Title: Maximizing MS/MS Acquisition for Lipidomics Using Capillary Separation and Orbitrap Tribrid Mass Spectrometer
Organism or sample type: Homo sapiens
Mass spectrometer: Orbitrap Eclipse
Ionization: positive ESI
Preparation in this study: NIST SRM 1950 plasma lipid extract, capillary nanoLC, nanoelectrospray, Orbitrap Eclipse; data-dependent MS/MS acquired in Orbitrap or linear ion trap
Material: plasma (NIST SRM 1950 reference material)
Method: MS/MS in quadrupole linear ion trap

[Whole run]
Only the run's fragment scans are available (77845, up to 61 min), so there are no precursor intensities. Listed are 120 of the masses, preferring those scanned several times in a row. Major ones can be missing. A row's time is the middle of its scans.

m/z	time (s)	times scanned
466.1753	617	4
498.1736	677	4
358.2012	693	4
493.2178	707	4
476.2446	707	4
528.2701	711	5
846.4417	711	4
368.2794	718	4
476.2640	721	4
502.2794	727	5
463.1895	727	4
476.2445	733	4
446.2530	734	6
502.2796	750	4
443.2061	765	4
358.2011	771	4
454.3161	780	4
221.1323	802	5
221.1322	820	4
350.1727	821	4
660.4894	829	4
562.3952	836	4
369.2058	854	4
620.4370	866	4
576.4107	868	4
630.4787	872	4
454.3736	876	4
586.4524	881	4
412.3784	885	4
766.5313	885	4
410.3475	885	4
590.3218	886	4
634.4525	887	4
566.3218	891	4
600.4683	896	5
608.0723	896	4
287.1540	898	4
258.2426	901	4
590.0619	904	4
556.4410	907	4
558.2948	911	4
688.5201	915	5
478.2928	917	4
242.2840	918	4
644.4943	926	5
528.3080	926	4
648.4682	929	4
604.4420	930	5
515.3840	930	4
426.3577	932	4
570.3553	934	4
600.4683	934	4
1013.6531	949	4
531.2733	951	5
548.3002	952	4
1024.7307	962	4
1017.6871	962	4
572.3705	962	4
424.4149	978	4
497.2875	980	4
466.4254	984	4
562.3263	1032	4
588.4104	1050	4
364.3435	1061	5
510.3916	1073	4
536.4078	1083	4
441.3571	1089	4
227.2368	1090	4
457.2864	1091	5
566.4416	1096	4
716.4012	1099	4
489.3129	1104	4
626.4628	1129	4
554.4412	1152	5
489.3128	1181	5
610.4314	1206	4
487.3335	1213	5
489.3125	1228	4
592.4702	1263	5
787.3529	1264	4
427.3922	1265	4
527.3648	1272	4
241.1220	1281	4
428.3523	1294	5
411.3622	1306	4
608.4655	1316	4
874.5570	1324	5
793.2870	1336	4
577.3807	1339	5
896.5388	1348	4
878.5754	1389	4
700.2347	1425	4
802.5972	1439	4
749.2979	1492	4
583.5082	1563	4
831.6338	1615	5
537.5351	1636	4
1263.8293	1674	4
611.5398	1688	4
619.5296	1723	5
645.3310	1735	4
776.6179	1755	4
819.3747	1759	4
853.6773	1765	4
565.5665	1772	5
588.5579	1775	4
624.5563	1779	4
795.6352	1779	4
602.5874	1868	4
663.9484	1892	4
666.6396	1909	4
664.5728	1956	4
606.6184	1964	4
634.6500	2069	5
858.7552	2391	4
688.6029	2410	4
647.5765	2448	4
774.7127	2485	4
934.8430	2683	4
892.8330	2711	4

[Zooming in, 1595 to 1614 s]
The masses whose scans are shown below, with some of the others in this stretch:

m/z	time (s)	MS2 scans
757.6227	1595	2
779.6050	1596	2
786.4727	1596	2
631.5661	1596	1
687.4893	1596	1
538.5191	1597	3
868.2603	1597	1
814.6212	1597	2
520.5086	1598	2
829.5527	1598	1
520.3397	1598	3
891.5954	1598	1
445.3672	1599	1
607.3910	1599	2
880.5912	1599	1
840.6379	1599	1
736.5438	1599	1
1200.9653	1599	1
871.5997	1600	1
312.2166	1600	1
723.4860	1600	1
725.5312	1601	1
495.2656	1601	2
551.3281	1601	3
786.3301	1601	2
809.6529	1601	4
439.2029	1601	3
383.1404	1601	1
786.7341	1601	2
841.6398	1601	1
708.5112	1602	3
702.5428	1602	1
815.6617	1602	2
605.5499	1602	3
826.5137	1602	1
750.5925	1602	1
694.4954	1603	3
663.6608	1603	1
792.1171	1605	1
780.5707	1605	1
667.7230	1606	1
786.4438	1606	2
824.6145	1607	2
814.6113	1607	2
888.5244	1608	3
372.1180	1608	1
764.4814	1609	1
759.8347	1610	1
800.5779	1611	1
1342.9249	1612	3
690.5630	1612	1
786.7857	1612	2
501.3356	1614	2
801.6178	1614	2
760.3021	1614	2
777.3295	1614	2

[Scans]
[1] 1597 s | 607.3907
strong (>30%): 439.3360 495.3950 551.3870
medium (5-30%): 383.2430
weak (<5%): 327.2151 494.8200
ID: Tentative composition C38H56O4P+. A better scan would help confirm this.

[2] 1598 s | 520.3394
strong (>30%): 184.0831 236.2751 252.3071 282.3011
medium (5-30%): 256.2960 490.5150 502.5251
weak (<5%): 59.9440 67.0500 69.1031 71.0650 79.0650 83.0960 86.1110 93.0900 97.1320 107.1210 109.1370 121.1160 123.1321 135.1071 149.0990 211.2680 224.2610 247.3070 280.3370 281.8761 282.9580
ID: Tentative composition C26H51NO7P+. A better scan would help confirm this. Some main peaks are unassigned, so the spectrum may be mixed.

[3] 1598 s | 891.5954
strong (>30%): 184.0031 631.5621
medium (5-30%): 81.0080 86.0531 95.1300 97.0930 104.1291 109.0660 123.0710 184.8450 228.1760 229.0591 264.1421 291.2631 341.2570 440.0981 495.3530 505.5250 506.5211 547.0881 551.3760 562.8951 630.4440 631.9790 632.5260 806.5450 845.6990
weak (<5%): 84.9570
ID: Tentative composition C47H88O13P+. A better scan would help confirm this. Some main peaks are unassigned, so the spectrum may be mixed.

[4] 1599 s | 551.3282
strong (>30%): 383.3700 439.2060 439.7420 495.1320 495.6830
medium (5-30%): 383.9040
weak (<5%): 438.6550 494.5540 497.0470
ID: Composition C34H48O4P+; not identified further. A better scan would help confirm this. Some main peaks are unassigned, so the spectrum may be mixed.

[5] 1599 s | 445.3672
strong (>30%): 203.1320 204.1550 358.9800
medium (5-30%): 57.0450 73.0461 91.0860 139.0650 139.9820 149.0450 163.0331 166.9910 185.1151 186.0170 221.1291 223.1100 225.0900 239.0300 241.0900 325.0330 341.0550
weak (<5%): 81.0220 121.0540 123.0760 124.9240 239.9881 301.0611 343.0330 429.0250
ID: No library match. No confident formula.

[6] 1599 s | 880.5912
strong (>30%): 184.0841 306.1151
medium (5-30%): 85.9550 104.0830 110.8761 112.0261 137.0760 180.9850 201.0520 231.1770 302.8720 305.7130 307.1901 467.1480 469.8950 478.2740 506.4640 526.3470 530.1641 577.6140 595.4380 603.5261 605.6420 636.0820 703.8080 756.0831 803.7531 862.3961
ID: Tentative composition C45H87NO13P+.

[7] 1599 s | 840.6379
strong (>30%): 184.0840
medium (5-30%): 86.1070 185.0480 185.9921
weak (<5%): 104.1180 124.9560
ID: Tentative composition C48H89NO8P+. The selected precursor is its M+2 isotope peak.

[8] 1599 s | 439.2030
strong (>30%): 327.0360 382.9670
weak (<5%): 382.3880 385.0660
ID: Tentative composition C26H32O4P+. A better scan would help confirm this. Some main peaks are unassigned, so the spectrum may be mixed.

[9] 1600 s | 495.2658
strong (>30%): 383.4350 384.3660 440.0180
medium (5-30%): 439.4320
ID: Composition C30H40O4P+; not identified further. A better scan would help confirm this. Some main peaks are unassigned, so the spectrum may be mixed.

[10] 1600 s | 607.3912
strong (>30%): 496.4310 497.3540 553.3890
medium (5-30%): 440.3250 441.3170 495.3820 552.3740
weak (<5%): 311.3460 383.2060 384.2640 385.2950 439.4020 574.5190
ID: Tentative composition C38H56O4P+. A better scan would help confirm this.

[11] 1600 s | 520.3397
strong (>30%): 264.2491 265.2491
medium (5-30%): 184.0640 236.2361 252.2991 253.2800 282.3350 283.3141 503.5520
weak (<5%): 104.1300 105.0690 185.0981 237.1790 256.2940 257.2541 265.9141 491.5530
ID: Composition C26H51NO7P+; not identified further. A better scan would help confirm this. Some main peaks are unassigned, so the spectrum may be mixed.

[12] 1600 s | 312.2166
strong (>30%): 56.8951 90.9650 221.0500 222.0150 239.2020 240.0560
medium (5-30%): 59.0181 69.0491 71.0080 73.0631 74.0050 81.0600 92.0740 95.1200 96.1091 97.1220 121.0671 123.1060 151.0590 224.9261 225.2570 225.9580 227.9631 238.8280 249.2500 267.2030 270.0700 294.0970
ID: Tentative composition C17H30NO4+. Some main peaks are unassigned, so the spectrum may be mixed.

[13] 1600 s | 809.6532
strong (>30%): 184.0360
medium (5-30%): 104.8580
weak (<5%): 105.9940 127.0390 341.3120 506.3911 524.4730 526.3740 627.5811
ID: Probably SM 42:4;O2, C47H89N2O6P, as [M+H]+. This ion alone may not settle the call. (p = 0.78).
Peaks:
  184.0360 = C4H11NO5P+

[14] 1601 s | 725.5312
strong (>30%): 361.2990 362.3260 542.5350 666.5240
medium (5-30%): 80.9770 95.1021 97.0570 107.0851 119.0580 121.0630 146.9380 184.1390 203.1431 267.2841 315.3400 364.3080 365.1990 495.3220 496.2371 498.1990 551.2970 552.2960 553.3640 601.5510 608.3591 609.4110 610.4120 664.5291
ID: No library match. No confident formula.

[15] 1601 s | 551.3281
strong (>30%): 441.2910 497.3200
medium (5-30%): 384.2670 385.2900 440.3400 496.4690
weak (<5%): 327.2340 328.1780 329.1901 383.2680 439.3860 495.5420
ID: Composition C34H48O4P+; not identified further. A better scan would help confirm this.

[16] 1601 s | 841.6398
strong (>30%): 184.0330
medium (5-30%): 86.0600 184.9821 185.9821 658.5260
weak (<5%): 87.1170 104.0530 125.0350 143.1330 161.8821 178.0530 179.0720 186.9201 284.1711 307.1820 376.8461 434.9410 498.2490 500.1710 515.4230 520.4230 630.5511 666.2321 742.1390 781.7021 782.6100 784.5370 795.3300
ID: Tentative composition C47H90N2O8P+. This ion alone may not settle the call.

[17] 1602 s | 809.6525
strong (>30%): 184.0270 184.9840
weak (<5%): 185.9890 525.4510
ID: Probably SM 42:4;O2, C47H89N2O6P, as [M+H]+. This ion alone may not settle the call. (p = 0.85)

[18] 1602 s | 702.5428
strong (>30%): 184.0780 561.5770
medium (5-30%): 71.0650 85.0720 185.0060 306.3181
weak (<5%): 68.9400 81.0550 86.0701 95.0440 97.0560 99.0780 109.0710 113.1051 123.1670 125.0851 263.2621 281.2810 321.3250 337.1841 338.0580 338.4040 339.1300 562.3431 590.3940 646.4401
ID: Tentative composition C39H77NO7P+.

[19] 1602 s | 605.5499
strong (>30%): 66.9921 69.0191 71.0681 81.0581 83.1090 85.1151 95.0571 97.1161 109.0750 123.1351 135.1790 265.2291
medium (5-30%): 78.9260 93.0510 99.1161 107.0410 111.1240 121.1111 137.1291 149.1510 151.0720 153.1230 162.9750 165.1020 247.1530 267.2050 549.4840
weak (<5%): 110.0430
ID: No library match. No confident formula.

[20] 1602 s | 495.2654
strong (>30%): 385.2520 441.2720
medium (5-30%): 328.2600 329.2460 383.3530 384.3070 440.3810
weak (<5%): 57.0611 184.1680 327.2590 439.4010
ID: Composition C30H40O4P+; not identified further. A better scan would help confirm this. Some main peaks are unassigned, so the spectrum may be mixed.

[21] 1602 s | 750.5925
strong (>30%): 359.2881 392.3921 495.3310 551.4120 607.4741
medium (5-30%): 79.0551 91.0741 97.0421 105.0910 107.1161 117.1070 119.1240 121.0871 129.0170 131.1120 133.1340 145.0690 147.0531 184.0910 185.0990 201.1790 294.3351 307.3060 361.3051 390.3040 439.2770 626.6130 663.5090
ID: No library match. No confident formula.

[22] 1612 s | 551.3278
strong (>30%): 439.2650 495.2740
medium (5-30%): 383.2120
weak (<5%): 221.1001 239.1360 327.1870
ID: Tentative composition C34H48O4P+. A better scan would help confirm this. Some main peaks are unassigned, so the spectrum may be mixed.

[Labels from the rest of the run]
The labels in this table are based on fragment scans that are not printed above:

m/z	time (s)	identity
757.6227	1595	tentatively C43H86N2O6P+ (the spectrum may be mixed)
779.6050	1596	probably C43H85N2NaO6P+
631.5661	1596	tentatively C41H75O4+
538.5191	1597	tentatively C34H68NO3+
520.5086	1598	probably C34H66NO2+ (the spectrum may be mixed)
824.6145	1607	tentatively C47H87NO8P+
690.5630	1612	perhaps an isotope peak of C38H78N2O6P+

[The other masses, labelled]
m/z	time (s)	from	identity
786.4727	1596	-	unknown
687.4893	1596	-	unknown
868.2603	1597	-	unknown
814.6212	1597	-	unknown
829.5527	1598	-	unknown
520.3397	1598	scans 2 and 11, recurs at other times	tentatively C26H51NO7P+ (the spectrum may be mixed) (perhaps background, or a peak's tail)
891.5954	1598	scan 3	tentatively C47H88O13P+ (the spectrum may be mixed)
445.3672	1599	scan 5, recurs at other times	unknown (perhaps background, or a peak's tail)
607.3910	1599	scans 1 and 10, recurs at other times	tentatively C38H56O4P+ (perhaps background, or a peak's tail)
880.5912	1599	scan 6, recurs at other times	tentatively C45H87NO13P+ (perhaps background, or a peak's tail)
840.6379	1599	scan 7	perhaps an isotope peak of C48H89NO8P+
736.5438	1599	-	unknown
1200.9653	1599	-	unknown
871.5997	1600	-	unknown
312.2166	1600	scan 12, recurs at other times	tentatively C17H30NO4+ (the spectrum may be mixed) (perhaps background, or a peak's tail)
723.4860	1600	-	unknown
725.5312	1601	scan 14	unknown
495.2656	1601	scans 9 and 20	probably C30H40O4P+ (the spectrum may be mixed)
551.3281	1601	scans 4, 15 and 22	probably C34H48O4P+ (the spectrum may be mixed)
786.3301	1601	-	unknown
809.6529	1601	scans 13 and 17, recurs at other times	likely SM 42:4;O2, C47H89N2O6P [M+H]+ (perhaps background, or a peak's tail)
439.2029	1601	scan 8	tentatively C26H32O4P+ (the spectrum may be mixed)
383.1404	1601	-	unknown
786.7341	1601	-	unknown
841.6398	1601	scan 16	tentatively C47H90N2O8P+
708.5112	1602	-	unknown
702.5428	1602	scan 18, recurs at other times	tentatively C39H77NO7P+ (perhaps background, or a peak's tail)
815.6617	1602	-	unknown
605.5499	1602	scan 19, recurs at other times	unknown (perhaps background, or a peak's tail)
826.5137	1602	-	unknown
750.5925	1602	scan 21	unknown
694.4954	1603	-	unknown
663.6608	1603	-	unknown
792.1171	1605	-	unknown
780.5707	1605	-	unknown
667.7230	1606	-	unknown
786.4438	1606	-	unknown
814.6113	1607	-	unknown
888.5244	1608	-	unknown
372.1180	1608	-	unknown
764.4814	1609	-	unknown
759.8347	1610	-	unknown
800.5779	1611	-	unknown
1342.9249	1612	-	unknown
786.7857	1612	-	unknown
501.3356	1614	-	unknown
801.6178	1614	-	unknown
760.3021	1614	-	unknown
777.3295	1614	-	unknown